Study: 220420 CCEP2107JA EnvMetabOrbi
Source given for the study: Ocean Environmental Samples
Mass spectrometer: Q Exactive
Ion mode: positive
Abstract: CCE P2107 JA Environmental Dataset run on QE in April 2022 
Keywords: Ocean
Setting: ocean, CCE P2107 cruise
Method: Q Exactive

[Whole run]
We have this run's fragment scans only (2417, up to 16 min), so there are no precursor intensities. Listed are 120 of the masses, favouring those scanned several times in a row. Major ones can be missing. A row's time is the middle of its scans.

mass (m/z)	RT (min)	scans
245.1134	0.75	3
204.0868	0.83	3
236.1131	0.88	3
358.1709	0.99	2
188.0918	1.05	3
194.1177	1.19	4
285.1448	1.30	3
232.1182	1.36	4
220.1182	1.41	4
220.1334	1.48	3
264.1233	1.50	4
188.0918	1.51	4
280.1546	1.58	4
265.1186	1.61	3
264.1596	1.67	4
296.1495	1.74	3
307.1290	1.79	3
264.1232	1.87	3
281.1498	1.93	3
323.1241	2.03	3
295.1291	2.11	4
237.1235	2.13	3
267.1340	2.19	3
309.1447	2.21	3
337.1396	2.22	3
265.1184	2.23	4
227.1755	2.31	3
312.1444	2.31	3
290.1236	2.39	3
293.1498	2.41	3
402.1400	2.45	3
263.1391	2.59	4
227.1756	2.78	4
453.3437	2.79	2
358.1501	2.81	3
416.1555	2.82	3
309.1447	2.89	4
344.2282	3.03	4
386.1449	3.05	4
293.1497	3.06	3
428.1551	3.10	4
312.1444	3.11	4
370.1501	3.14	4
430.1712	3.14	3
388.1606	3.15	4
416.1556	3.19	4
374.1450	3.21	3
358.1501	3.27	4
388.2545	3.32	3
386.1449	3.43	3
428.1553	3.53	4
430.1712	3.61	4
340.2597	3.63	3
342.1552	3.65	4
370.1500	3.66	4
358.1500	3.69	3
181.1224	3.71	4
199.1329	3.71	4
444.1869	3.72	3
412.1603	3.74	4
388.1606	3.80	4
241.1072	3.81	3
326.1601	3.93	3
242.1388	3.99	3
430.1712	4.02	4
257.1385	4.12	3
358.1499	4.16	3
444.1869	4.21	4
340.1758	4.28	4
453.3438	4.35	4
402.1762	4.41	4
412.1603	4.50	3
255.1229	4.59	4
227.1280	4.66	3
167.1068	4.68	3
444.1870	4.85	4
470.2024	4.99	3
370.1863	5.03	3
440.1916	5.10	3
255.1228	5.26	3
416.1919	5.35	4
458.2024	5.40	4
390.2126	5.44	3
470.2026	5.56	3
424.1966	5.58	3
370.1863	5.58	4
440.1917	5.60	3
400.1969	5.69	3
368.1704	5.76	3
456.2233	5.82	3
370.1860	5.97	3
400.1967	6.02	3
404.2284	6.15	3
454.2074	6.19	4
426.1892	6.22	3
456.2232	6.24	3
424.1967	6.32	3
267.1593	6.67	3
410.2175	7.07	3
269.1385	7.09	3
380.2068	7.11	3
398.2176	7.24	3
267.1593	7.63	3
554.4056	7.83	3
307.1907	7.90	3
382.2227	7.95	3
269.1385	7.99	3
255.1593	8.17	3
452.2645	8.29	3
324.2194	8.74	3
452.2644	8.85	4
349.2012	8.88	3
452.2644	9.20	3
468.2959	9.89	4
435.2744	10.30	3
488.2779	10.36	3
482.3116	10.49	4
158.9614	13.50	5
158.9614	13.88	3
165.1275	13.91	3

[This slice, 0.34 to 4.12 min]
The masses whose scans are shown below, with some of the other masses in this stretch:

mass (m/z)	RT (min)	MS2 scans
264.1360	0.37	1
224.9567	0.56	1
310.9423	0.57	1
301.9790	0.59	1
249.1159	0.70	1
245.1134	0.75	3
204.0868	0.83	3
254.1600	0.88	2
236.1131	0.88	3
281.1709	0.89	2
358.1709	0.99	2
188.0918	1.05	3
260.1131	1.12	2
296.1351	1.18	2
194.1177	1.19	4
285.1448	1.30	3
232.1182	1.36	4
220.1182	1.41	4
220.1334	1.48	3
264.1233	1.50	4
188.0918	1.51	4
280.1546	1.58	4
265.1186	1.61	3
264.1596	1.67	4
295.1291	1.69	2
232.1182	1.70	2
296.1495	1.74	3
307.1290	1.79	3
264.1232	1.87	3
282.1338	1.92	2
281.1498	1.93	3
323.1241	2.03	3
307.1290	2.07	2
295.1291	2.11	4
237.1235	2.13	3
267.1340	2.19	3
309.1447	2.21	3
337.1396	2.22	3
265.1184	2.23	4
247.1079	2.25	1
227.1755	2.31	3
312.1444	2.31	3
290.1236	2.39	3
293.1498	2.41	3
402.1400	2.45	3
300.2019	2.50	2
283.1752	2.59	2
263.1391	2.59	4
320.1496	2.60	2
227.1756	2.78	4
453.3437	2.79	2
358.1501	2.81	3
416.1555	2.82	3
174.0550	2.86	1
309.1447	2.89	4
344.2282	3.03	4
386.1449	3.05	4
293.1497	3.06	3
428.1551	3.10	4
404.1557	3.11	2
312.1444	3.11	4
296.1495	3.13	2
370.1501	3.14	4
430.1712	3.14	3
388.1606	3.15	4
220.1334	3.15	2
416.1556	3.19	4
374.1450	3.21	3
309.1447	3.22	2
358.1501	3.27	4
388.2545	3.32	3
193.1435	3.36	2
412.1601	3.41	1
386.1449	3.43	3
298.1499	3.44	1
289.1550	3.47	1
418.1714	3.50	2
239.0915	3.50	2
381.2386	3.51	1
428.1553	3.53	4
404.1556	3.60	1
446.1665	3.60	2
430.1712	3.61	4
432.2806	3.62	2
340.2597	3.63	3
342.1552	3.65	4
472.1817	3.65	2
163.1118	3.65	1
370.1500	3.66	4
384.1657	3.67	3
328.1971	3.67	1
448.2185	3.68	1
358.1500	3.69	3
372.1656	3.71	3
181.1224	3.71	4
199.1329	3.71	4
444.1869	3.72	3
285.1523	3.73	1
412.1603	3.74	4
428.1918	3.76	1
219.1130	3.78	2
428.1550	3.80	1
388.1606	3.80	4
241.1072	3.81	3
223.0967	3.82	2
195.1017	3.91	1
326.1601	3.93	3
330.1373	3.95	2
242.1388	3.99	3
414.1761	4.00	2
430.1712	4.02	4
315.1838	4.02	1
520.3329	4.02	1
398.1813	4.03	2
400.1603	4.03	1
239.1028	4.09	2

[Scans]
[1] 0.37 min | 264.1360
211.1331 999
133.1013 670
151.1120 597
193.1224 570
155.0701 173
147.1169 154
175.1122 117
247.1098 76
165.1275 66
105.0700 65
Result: By mass alone: 165.1275 C11H17O+, 155.0701 C8H11O3+, 151.1120 C10H15O+, 147.1169 C11H15+, 105.0700 C8H9+.

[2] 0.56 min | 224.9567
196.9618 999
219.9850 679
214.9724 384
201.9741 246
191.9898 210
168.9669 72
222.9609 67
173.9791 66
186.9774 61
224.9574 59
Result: Reads as inorganic or metal-containing ion. Confidence 0.80.

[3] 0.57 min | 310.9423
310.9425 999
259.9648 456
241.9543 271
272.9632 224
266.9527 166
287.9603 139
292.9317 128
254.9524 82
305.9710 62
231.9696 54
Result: Reads as inorganic or metal-containing ion. Confidence 0.65.

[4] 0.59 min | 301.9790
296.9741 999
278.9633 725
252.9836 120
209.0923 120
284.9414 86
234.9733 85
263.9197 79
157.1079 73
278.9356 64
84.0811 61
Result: Reads as inorganic or metal-containing ion. Confidence 0.80.

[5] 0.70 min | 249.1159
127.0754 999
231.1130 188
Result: Tentative formulas, best first: C11H21O4S+ 0.22. By mass alone: 127.0754 C7H11O2+.

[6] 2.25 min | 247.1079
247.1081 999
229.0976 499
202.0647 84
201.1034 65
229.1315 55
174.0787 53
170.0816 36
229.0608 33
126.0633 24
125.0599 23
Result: C13H15N2O3+; most likely C13H14N2O3 as [M+H]+. No structure assigned. Confidence 0.89.
Peaks:
- 247.1081 precursor
- 229.0976 C13H13N2O2+ (H2O lost)
- 201.1034 C12H13N2O+ (CH2O2 lost)
- 174.0787 C10H10N2O+•
- 170.0816 C8H12NO3+ (C5H3N lost)
- 125.0599 C7H9O2+

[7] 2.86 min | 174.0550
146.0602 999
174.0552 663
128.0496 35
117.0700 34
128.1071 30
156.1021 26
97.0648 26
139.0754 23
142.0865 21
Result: C10H8NO2+; most likely C10H7NO2 as [M+H]+. No structure assigned. A better scan would help confirm this. Confidence 0.92.
Peaks:
- 174.0552 precursor
- 146.0602 C9H8NO+ (CO lost)
Possible structures (probability):
- 24% 2-quinolinecarboxylic acid, O=C(O)c1ccc2ccccc2n1 as [M+H]+
- 5% (2-oxo-2,3-dihydro-1H-indol-3-yl)acetic acid, O=C(O)CC1C(O)=Nc2ccccc21 as [M+H-H2O]+
- 3% N-Phenylmaleimide, O=C1C=CC(=O)N1c1ccccc1 as [M+H]+
- 68% other

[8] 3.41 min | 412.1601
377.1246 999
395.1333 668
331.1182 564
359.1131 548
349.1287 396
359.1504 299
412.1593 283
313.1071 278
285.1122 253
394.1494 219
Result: The ion is C19H26NO9+. Confidence 0.99.
Peaks:
- 412.1593 precursor
- 395.1333 C19H23O9+ (NH3 lost)
- 394.1494 C19H24NO8+ (H2O lost)
- 359.1131 C19H19O7+ (2 H2O + NH3 lost)
- 349.1287 C18H21O7+ (CH5NO2 lost)
- 331.1182 C18H19O6+
- 313.1071 C18H17O5+
- 285.1122 C17H17O4+

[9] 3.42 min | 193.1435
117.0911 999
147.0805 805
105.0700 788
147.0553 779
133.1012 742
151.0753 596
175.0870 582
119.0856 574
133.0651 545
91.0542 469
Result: By mass alone: 117.0911 C6H13O2+.

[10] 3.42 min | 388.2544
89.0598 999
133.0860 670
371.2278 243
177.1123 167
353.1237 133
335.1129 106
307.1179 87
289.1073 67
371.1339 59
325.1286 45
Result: [M+NH4]+ of C16H34O9, probably Octaethylene glycol, OCCOCCOCCOCCOCCOCCOCCOCCO. Confidence 0.87. Likely class: Organooxygen compounds.
Peaks:
- 371.2278 C16H35O9+ (NH3 lost)
- 177.1123 C8H17O4+ (*CCOCCOCCOCCO)
- 89.0598 C4H9O2+ (*CCOCCO)
Possible structures for C16H34O9 [M+NH4]+ (probability):
- 87% Octaethylene glycol, OCCOCCOCCOCCOCCOCCOCCOCCO
- 13% other

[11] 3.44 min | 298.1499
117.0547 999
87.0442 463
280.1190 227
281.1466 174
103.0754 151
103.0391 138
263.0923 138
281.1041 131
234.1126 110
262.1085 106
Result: Tentatively COC(=O)COCCOCCOCCOCC(=O)O or a related isomer (C11H20O8, [M+NH4]+). Confidence 0.50.
Peaks:
- 117.0547 C5H9O3+
- 103.0754 C5H11O2+
- 103.0391 C4H7O3+
- 87.0442 C4H7O2+
Possible structures for C11H20O8 [M+NH4]+ (probability):
- 16% COC(=O)COCCOCCOCCOCC(=O)O
- 84% other

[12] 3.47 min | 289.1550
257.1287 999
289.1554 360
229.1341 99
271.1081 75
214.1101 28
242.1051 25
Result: [M+H]+ of C16H20N2O3; best candidate, uncertain: COC(=O)c1ccc(C)cc1C1=NC(C)(C(C)C)C(=O)N1. Confidence 0.62.
Peaks:
- 289.1554 precursor
- 257.1287 C15H17N2O2+ (CH4O lost)
- 229.1341 C14H17N2O+ (C2H4O2 lost)
Possible structures for C16H20N2O3 [M+H]+ (probability):
- 62% COC(=O)c1ccc(C)cc1C1=NC(C)(C(C)C)C(=O)N1
- 16% Imazamethabenz methyl (meta), COC(=O)c1cc(C)ccc1C1=NC(C)(C(C)C)C(=O)N1
- 6% Rollipyrrole, C=CC1=C(C)C(=O)NC1(C=C1NC(=O)C(CC)=C1C)OC
- 4% CCC1=C(C)C(=O)NC1=Cc1[nH]c(C)c(C(=O)OC)c1C
- 12% other

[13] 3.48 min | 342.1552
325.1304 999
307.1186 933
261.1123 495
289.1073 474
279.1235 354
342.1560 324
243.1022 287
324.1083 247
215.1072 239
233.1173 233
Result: The ion is C16H24NO7+. Confidence 1.00.
Peaks:
- 342.1560 precursor
- 307.1186 C16H19O6+ (H2O + NH3 lost)
- 289.1073 C16H17O5+ (2 H2O + NH3 lost)
- 279.1235 C15H19O5+ (CH5NO2 lost)
- 261.1123 C15H17O4+
- 243.1022 C15H15O3+
- 233.1173 C14H17O3+
- 215.1072 C14H15O2+

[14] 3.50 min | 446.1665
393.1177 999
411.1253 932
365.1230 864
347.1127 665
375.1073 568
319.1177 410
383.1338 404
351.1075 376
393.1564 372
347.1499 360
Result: C19H28NO11+; most likely C19H24O11 as [M+NH4]+. No structure assigned. Confidence 0.90.
Peaks:
- 393.1177 C19H21O9+ (2 H2O + NH3 lost)
- 383.1338 C18H23O9+ (CH5NO2 lost)
- 375.1073 C19H19O8+
- 365.1230 C18H21O8+
- 351.1075 C17H19O8+
- 347.1127 C18H19O7+
- 319.1177 C17H19O6+

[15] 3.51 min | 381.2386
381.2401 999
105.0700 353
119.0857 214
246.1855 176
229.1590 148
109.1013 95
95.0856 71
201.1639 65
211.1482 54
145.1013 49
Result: Tentative formulas, best first: C20H33N2O5+ 0.44. By mass alone: 119.0857 C9H11+, 109.1013 C8H13+, 105.0700 C8H9+, 95.0856 C7H11+.

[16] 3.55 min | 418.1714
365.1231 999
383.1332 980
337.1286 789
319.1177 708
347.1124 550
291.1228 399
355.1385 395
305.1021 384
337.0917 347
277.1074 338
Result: C18H28NO10+; most likely C18H24O10 as [M+NH4]+. No structure assigned. Confidence 0.94.
Peaks:
- 383.1332 C18H23O9+ (H2O + NH3 lost)
- 365.1231 C18H21O8+ (2 H2O + NH3 lost)
- 355.1385 C17H23O8+ (CH5NO2 lost)
- 347.1124 C18H19O7+
- 337.1286 C17H21O7+
- 337.0917 C16H17O8+
- 319.1177 C17H19O6+
- 305.1021 C16H17O6+
- 291.1228 C16H19O5+
- 277.1074 C15H17O5+

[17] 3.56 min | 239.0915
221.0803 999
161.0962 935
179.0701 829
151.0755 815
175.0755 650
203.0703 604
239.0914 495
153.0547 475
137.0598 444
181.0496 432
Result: The ion is C12H15O5+. Confidence 1.00.
Peaks:
- 239.0914 precursor
- 221.0803 C12H13O4+ (H2O lost)
- 203.0703 C12H11O3+ (2 H2O lost)
- 181.0496 C9H9O4+ (C3H6O lost)
- 179.0701 C10H11O3+ (C2H4O2 lost)
- 175.0755 C11H11O2+ (CH2O2 + H2O lost)
- 161.0962 C11H13O+ (CH2O4 lost)
- 153.0547 C8H9O3+ (C4H6O2 lost)
- 151.0755 C9H11O2+ (C3H4O3 lost)
- 137.0598 C8H9O2+

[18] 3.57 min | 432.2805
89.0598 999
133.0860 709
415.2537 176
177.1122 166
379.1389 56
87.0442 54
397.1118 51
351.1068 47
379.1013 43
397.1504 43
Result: [M+NH4]+ of C18H38O10; probably Nonaethylene glycol, OCCOCCOCCOCCOCCOCCOCCOCCOCCO or a near isomer. Confidence 0.85. Likely class: Organooxygen compounds.
Peaks:
- 415.2537 C18H39O10+ (NH3 lost)
- 177.1122 C8H17O4+
- 89.0598 C4H9O2+
- 87.0442 C4H7O2+
Possible structures for C18H38O10 [M+NH4]+ (probability):
- 47% Nonaethylene glycol, OCCOCCOCCOCCOCCOCCOCCOCCOCCO
- 53% other

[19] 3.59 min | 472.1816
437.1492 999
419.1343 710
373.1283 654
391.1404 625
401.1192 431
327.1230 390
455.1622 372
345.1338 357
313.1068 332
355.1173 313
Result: C21H30NO11+; most likely C21H26O11 as [M+NH4]+. No structure assigned. Confidence 0.98.
Peaks:
- 419.1343 C21H23O9+ (2 H2O + NH3 lost)
- 373.1283 C20H21O7+
- 355.1173 C20H19O6+
- 345.1338 C19H21O6+
- 327.1230 C19H19O5+
- 313.1068 C18H17O5+

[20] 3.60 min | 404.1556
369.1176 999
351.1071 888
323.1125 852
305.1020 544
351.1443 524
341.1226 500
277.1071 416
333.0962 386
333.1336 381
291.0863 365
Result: C17H26NO10+; most likely C17H22O10 as [M+NH4]+. No structure assigned. Confidence 0.94.
Peaks:
- 369.1176 C17H21O9+ (H2O + NH3 lost)
- 351.1071 C17H19O8+ (2 H2O + NH3 lost)
- 341.1226 C16H21O8+ (CH5NO2 lost)
- 333.0962 C17H17O7+
- 323.1125 C16H19O7+
- 305.1020 C16H17O6+
- 291.0863 C15H15O6+
- 277.1071 C15H17O5+

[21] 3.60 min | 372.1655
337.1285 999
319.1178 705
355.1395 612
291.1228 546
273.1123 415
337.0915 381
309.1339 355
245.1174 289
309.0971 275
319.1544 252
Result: C17H26NO8+; most likely C17H22O8 as [M+NH4]+. No structure assigned. Confidence 0.96.
Peaks:
- 355.1395 C17H23O8+ (NH3 lost)
- 337.1285 C17H21O7+ (H2O + NH3 lost)
- 319.1178 C17H19O6+ (2 H2O + NH3 lost)
- 309.1339 C16H21O6+ (CH5NO2 lost)
- 309.0971 C15H17O7+
- 291.1228 C16H19O5+
- 273.1123 C16H17O4+
- 245.1174 C15H17O3+

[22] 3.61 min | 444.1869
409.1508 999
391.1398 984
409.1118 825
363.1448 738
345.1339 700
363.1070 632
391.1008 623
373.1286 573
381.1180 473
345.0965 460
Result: C20H30NO10+; most likely C20H26O10 as [M+NH4]+. No structure assigned. Confidence 0.95.
Peaks:
- 409.1508 C20H25O9+ (H2O + NH3 lost)
- 391.1398 C20H23O8+ (2 H2O + NH3 lost)
- 381.1180 C18H21O9+
- 373.1286 C20H21O7+
- 363.1448 C19H23O7+
- 363.1070 C18H19O8+
- 345.1339 C19H21O6+
- 345.0965 C18H17O7+

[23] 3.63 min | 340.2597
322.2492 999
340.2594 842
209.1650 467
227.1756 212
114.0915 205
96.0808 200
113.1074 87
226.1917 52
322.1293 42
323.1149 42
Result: [M+H]+ of C18H33N3O3, probably O=C1CCCCCNC(=O)CCCCCNC(=O)CCCCCN1. Confidence 0.74. Likely class: Lactams.
Peaks:
- 340.2594 precursor
- 322.2492 C18H32N3O2+ (H2O lost)
- 227.1756 C12H23N2O2+
- 226.1917 C12H24N3O+
- 209.1650 C12H21N2O+
- 114.0915 C6H12NO+
- 113.1074 C6H13N2+
- 96.0808 C6H10N+
Possible structures for C18H33N3O3 [M+H]+ (probability):
- 74% O=C1CCCCCNC(=O)CCCCCNC(=O)CCCCCN1
- 26% other

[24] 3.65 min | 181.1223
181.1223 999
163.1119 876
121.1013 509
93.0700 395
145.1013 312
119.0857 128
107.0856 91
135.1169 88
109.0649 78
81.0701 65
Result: Formula C11H16O2, ion [M+H]+. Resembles Dihydroactinidiolide (CC1(C)CCCC2(C)OC(=O)C=C12) but not peak for peak; possibly an isomer. Compound class: Organoheterocyclic compounds / Benzofurans.
Peaks:
- 181.1223 precursor
- 163.1119 C11H15O+ (H2O lost)
- 135.1169 C10H15+ (CH2O2 lost)
- 119.0857 C9H11+ (C2H6O2 lost)
- 107.0856 C8H11+ (C3H6O2 lost)
- 93.0700 C7H9+ (C4H8O2 lost)
- 81.0701 C6H9+

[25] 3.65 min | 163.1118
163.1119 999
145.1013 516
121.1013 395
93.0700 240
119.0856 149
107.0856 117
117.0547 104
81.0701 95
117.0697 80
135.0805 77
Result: Elutes with scan 24, and together they fit one molecule, C11H16O2, as [M+H]+ there and [M+H-H2O]+ here. So this ion is probably C11H15O+.
Peaks:
- 163.1119 precursor
- 135.0805 C9H11O+ (C2H4 lost)
- 119.0856 C9H11+ (C2H4O lost)
- 117.0697 C9H9+ (C2H6O lost)
- 107.0856 C8H11+ (C3H4O lost)
- 93.0700 C7H9+ (C4H6O lost)
- 81.0701 C6H9+ (C5H6O lost)

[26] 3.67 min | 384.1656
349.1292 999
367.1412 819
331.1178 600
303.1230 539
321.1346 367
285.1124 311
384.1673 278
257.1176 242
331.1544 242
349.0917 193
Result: C18H26NO8+; most likely C18H22O8 as [M+NH4]+. No structure assigned. Confidence 0.99.
Peaks:
- 384.1673 precursor
- 349.1292 C18H21O7+ (H2O + NH3 lost)
- 331.1178 C18H19O6+ (2 H2O + NH3 lost)
- 321.1346 C17H21O6+ (CH5NO2 lost)
- 303.1230 C17H19O5+
- 285.1124 C17H17O4+
- 257.1176 C16H17O3+

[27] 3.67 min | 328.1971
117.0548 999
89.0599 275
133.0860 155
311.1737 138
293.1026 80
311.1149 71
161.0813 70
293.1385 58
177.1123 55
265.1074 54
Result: Tentatively COC(=O)COCCOCCOCCOCCOCCO or a related isomer (C13H26O8, [M+NH4]+). Confidence 0.52.
Peaks:
- 177.1123 C8H17O4+
- 161.0813 C7H13O4+
- 117.0548 C5H9O3+
- 89.0599 C4H9O2+
Possible structures for C13H26O8 [M+NH4]+ (probability):
- 24% COC(=O)COCCOCCOCCOCCOCCO
- 76% other

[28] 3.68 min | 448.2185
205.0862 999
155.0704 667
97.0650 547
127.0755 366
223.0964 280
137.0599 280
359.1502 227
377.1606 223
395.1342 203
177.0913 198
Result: C20H34NO10+; most likely C20H30O10 as [M+NH4]+. No structure assigned. Confidence 0.97.
Peaks:
- 377.1606 C20H25O7+
- 359.1502 C20H23O6+
- 223.0964 C12H15O4+
- 205.0862 C12H13O3+
- 177.0913 C11H13O2+
- 155.0704 C8H11O3+
- 137.0599 C8H9O2+
- 127.0755 C7H11O2+
- 97.0650 C6H9O+

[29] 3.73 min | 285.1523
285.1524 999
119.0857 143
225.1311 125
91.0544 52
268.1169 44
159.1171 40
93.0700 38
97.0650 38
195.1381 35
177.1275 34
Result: Best ion formula, uncertain: C15H25O3S+. Confidence 0.85.
Peaks:
- 285.1524 precursor
- 225.1311 C13H21OS+ (C2H4O2 lost)
- 195.1381 C12H19O2+ (C3H6OS lost)
- 177.1275 C12H17O+
- 159.1171 C12H15+
- 119.0857 C9H11+
- 97.0650 C6H9O+
- 93.0700 C7H9+
- 91.0544 C7H7+

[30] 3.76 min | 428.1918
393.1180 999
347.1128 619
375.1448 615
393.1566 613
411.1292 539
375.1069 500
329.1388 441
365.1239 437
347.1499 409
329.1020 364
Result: C20H30NO9+; most likely C20H26O9 as [M+NH4]+. No structure assigned. Confidence 0.96.
Peaks:
- 375.1448 C20H23O7+ (2 H2O + NH3 lost)
- 365.1239 C18H21O8+
- 347.1499 C19H23O6+
- 347.1128 C18H19O7+
- 329.1388 C19H21O5+
- 329.1020 C18H17O6+

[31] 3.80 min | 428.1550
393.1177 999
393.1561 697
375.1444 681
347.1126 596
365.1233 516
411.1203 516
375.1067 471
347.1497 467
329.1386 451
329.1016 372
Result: C19H26NO10+; most likely C19H22O10 as [M+NH4]+. No structure assigned. Confidence 0.90.
Peaks:
- 393.1177 C19H21O9+ (H2O + NH3 lost)
- 365.1233 C18H21O8+ (CH5NO2 lost)
- 347.1126 C18H19O7+
- 329.1016 C18H17O6+

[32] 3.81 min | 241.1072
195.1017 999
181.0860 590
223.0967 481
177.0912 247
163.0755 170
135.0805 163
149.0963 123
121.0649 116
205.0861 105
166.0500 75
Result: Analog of 7,8-dihydroxy-3,5,7-trimethyl-8,8a-dihydro-1H-isochromen-6(7H)-one (CC1=CC2=C(C)C(=O)C(C)(O)C(O)C2CO1); mass difference +15.9949, +O. That gives C12H16O5 ([M+H]+). The scaffold is a hypothesis.
Peaks:
- 223.0967 C12H15O4+ (H2O lost)
- 205.0861 C12H13O3+ (2 H2O lost)
- 195.1017 C11H15O3+ (CH2O2 lost)
- 181.0860 C10H13O3+ (C2H4O2 lost)
- 177.0912 C11H13O2+ (CH2O2 + H2O lost)
- 163.0755 C10H11O2+ (C2H6O3 lost)
- 135.0805 C9H11O+
- 121.0649 C8H9O+

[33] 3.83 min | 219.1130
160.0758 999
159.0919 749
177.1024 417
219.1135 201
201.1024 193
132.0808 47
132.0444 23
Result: C12H15N2O2+; most likely C12H14N2O2 as [M+H]+. No structure assigned. Confidence 1.00. Likely class: Indoles and derivatives.
Peaks:
- 219.1135 precursor
- 201.1024 C12H13N2O+ (H2O lost)
- 177.1024 C10H13N2O+ (C2H2O lost)
- 160.0758 C10H10NO+ (C2H5NO lost)
- 159.0919 C10H11N2+ (C2H4O2 lost)
- 132.0808 C9H10N+ (C3H5NO2 lost)
Possible structures for C12H14N2O2 [M+H]+ (probability):
- 11% N-Acetylserotonin, CC(=O)NCCc1c[nH]c2ccc(O)cc12
- 3% 3a-acetoxyl-1,2,3,3a,8,8a-hexahydropyrrolo-[2,3-b]indol, CC(=O)OC12CCNC1Nc1ccccc12
- 86% other

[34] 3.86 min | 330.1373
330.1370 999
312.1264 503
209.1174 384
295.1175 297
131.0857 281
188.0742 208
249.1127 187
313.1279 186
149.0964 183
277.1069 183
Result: Best ion formula, uncertain: C15H24NO5S+. Confidence 0.52.
Peaks:
- 330.1370 precursor
- 312.1264 C15H22NO4S+ (H2O lost)
- 249.1127 C14H17O4+
- 209.1174 C12H17O3+
- 188.0742 C8H14NO2S+

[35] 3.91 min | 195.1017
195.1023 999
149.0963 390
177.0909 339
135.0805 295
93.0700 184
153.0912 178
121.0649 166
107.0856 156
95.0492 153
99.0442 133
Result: The ion is C11H15O3+. Confidence 1.00.
Peaks:
- 195.1023 precursor
- 177.0909 C11H13O2+ (H2O lost)
- 153.0912 C9H13O2+ (C2H2O lost)
- 135.0805 C9H11O+ (C2H4O2 lost)
- 121.0649 C8H9O+ (C3H6O2 lost)
- 107.0856 C8H11+ (C3H4O3 lost)
- 99.0442 C5H7O2+ (C6H8O lost)
- 95.0492 C6H7O+
- 93.0700 C7H9+

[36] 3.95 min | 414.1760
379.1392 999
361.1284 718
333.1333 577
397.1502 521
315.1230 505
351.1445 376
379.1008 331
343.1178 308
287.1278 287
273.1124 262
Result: C19H28NO9+; most likely C19H24O9 as [M+NH4]+. No structure assigned. Confidence 0.98.
Peaks:
- 397.1502 C19H25O9+ (NH3 lost)
- 379.1392 C19H23O8+ (H2O + NH3 lost)
- 361.1284 C19H21O7+ (2 H2O + NH3 lost)
- 351.1445 C18H23O7+ (CH5NO2 lost)
- 343.1178 C19H19O6+
- 333.1333 C18H21O6+
- 315.1230 C18H19O5+
- 287.1278 C17H19O4+
- 273.1124 C16H17O4+

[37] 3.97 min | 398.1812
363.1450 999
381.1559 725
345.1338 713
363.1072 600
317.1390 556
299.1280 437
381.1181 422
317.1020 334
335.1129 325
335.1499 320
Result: C19H28NO8+; most likely C19H24O8 as [M+NH4]+. No structure assigned. Confidence 0.99.
Peaks:
- 381.1559 C19H25O8+ (NH3 lost)
- 363.1450 C19H23O7+ (H2O + NH3 lost)
- 345.1338 C19H21O6+ (2 H2O + NH3 lost)
- 335.1499 C18H23O6+ (CH5NO2 lost)
- 335.1129 C17H19O7+
- 317.1390 C18H21O5+
- 317.1020 C17H17O6+
- 299.1280 C18H19O4+

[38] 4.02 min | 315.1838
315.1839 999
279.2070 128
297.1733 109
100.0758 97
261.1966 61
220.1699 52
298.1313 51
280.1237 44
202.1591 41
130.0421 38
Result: Losses from the precursor: H2O to 297.1733, HCl to 279.2070. By mass alone: 100.0758 C5H10NO+.

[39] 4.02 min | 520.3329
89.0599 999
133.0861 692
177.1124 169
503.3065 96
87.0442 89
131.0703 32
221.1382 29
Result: Level 2: undecaethylene glycol | C22H46O12 | [M+NH4]+ | OCCOCCOCCOCCOCCOCCOCCOCCOCCOCCOCCO. Compound class: Organic oxygen compounds > Organooxygen compounds.
Peaks:
- 503.3065 C22H47O12+ (NH3 lost)
- 221.1382 C10H21O5+ (*CCOCCOCCOCCOCCO)
- 177.1124 C8H17O4+ (*CCOCCOCCOCCO)
- 131.0703 C6H11O3+
- 89.0599 C4H9O2+ (*CCOCCO)
- 87.0442 C4H7O2+

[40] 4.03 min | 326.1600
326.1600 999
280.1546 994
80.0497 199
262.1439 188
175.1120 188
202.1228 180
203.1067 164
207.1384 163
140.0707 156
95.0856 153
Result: Level 3: related to the [M+H]+ ion of 3-Pyrrolidineacetic acid, 2-carboxy-4-[(1Z,3E,5R)-5-carboxy-1-methyl-1,3-hexadien-1-yl]-, (2S,3S,4S)-, CC(=CC=CC(C)C(=O)O)C1CNC(C(=O)O)C1CC(=O)O, with +CH2 (+14.0157 Da). Ion C16H24NO6+, neutral C16H23NO6. Reads as one more CH2 (methylated form or homolog). The scaffold is a hypothesis.
Peaks:
- 326.1600 precursor
- 280.1546 C15H22NO4+ (CH2O2 lost)
- 262.1439 C15H20NO3+ (CH2O2 + H2O lost)
- 207.1384 C13H19O2+
- 203.1067 C13H15O2+
- 202.1228 C13H16NO+
- 175.1120 C12H15O+
- 140.0707 C7H10NO2+
- 95.0856 C7H11+
- 80.0497 C5H6N+

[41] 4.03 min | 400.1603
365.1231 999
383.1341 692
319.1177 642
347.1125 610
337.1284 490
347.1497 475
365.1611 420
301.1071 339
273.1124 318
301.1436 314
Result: C18H26NO9+; most likely C18H22O9 as [M+NH4]+. No structure assigned. Confidence 0.99.
Peaks:
- 383.1341 C18H23O9+ (NH3 lost)
- 365.1231 C18H21O8+ (H2O + NH3 lost)
- 347.1125 C18H19O7+ (2 H2O + NH3 lost)
- 337.1284 C17H21O7+ (CH5NO2 lost)
- 319.1177 C17H19O6+
- 301.1071 C17H17O5+
- 273.1124 C16H17O4+

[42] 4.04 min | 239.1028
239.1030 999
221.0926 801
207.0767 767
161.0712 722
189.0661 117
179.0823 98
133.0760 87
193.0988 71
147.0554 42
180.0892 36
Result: C11H15N2O4+; most likely C11H14N2O4 as [M+H]+. No structure assigned. Confidence 0.99.
Peaks:
- 239.1030 precursor
- 221.0926 C11H13N2O3+ (H2O lost)
- 207.0767 C10H11N2O3+ (CH4O lost)
- 189.0661 C10H9N2O2+
- 179.0823 C9H11N2O2+ (C2H4O2 lost)
- 161.0712 C9H9N2O+ (C2H6O3 lost)
- 147.0554 C8H7N2O+ (C3H8O3 lost)
- 133.0760 C8H9N2+
Possible structures for C11H14N2O4 [M+H]+ (probability):
- 18% 3-[5-(3-methoxy-3-oxopropyl)pyrazin-2-yl]propanoic acid, COC(=O)CCc1cnc(CCC(=O)O)cn1
- 82% other

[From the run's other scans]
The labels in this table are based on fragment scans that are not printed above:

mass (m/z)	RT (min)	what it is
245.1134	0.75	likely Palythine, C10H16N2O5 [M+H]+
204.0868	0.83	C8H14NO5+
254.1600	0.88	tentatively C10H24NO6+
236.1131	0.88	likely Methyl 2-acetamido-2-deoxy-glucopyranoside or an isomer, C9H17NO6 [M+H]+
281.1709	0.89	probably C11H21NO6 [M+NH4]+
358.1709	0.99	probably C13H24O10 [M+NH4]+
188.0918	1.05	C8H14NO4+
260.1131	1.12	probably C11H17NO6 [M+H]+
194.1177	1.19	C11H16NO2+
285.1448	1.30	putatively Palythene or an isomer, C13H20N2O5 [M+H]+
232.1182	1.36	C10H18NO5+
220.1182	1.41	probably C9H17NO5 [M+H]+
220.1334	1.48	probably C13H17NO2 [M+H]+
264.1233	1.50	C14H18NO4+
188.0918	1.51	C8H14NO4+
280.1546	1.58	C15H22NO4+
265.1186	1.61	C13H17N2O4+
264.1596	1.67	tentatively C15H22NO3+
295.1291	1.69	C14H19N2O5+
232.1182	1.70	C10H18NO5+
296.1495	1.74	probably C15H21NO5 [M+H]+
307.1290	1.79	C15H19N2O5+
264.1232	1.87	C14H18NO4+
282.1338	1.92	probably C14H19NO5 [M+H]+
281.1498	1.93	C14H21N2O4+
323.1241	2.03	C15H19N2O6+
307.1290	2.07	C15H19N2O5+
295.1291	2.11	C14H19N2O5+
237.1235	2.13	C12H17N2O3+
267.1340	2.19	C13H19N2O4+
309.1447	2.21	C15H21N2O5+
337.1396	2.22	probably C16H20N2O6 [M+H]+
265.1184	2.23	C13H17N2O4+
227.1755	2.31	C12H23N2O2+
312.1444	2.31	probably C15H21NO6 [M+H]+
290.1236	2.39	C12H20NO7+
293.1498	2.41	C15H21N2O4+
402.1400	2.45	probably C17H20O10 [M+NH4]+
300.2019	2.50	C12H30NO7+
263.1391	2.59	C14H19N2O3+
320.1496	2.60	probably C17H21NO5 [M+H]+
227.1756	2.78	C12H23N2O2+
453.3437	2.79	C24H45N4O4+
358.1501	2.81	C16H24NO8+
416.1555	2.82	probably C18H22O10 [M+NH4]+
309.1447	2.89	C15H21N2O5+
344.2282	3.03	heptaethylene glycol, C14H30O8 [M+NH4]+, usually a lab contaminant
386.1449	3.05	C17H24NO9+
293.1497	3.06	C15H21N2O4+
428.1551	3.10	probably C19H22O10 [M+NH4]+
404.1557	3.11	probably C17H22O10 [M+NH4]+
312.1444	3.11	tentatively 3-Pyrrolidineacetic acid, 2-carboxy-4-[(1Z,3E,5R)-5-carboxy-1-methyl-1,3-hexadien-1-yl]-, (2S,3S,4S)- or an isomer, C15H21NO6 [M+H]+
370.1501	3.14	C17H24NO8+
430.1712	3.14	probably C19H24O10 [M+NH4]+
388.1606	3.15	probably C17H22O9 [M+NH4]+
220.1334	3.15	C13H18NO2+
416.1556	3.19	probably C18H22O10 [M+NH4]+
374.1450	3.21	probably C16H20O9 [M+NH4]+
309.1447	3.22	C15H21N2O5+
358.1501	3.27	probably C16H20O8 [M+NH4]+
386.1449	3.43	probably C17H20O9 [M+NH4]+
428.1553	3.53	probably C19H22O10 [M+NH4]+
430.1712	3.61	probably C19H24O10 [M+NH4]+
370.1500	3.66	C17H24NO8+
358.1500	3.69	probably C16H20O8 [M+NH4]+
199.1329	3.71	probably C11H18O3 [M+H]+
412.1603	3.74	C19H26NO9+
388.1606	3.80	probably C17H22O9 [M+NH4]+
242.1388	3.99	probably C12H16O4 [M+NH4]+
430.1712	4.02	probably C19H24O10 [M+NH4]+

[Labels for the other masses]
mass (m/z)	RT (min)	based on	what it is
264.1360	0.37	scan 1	not assigned
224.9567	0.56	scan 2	probably an inorganic or metal-containing ion
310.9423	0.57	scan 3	probably an inorganic or metal-containing ion
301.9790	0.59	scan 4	probably an inorganic or metal-containing ion
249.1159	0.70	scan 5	not assigned
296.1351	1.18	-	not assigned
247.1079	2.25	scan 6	probably C13H14N2O3 [M+H]+
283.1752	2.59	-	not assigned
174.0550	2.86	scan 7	probably C10H7NO2 [M+H]+
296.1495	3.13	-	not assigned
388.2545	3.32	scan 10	likely Octaethylene glycol, C16H34O9 [M+NH4]+, usually a lab contaminant
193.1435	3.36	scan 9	not assigned
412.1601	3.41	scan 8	C19H26NO9+
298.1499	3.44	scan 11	tentatively COC(=O)COCCOCCOCCOCC(=O)O or an isomer, C11H20O8 [M+NH4]+, usually a lab contaminant
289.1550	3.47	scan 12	tentatively COC(=O)c1ccc(C)cc1C1=NC(C)(C(C)C)C(=O)N1, C16H20N2O3 [M+H]+
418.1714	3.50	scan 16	probably C18H24O10 [M+NH4]+
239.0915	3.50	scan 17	C12H15O5+
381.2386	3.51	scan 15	not assigned
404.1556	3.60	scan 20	probably C17H22O10 [M+NH4]+
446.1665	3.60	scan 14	probably C19H24O11 [M+NH4]+
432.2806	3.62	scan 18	likely Nonaethylene glycol or an isomer, C18H38O10 [M+NH4]+, usually a lab contaminant
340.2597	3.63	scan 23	likely O=C1CCCCCNC(=O)CCCCCNC(=O)CCCCCN1, C18H33N3O3 [M+H]+, usually a lab contaminant
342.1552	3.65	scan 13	C16H24NO7+
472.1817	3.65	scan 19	probably C21H26O11 [M+NH4]+
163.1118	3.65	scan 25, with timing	probably [M+H-H2O]+ of the molecule that gives 181.1224 (tentatively Dihydroactinidiolide or an isomer)
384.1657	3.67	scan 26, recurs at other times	probably C18H22O8 [M+NH4]+ (perhaps background, or a peak's tail)
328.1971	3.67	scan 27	tentatively COC(=O)COCCOCCOCCOCCOCCO or an isomer, C13H26O8 [M+NH4]+, usually a lab contaminant
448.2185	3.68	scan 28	probably C20H30O10 [M+NH4]+
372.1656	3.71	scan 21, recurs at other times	probably C17H22O8 [M+NH4]+ (perhaps background, or a peak's tail)
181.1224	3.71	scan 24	tentatively Dihydroactinidiolide or an isomer, C11H16O2 [M+H]+
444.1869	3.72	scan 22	probably C20H26O10 [M+NH4]+
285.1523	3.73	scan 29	tentatively C15H25O3S+
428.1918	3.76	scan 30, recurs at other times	probably C20H26O9 [M+NH4]+ (perhaps background, or a peak's tail)
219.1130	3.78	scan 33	probably C12H14N2O2 [M+H]+
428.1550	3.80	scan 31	probably C19H22O10 [M+NH4]+
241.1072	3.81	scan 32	probably C12H16O5 [M+H]+
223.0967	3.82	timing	probably [M+H-H2O]+ of the molecule that gives 241.1072 (C12H16O5)
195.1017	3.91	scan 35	C11H15O3+
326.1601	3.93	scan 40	probably C16H23NO6 [M+H]+
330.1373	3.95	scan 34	tentatively C15H24NO5S+
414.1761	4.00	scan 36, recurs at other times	probably C19H24O9 [M+NH4]+ (perhaps background, or a peak's tail)
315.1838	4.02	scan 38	not assigned
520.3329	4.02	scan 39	putatively undecaethylene glycol, C22H46O12 [M+NH4]+, usually a lab contaminant
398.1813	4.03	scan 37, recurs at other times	probably C19H24O8 [M+NH4]+ (perhaps background, or a peak's tail)
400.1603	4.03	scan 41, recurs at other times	probably C18H22O9 [M+NH4]+ (perhaps background, or a peak's tail)
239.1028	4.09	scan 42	probably C11H14N2O4 [M+H]+

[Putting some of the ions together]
- At 3.71 min, 2 masses probably come from one molecule, tentatively Dihydroactinidiolide or an isomer (C11H16O2): 181.1224 [M+H]+ and 163.1118 [M+H-H2O]+.
- At 3.81 min, 2 masses probably come from one molecule, C12H16O5: 241.1072 [M+H]+ and 223.0967 [M+H-H2O]+.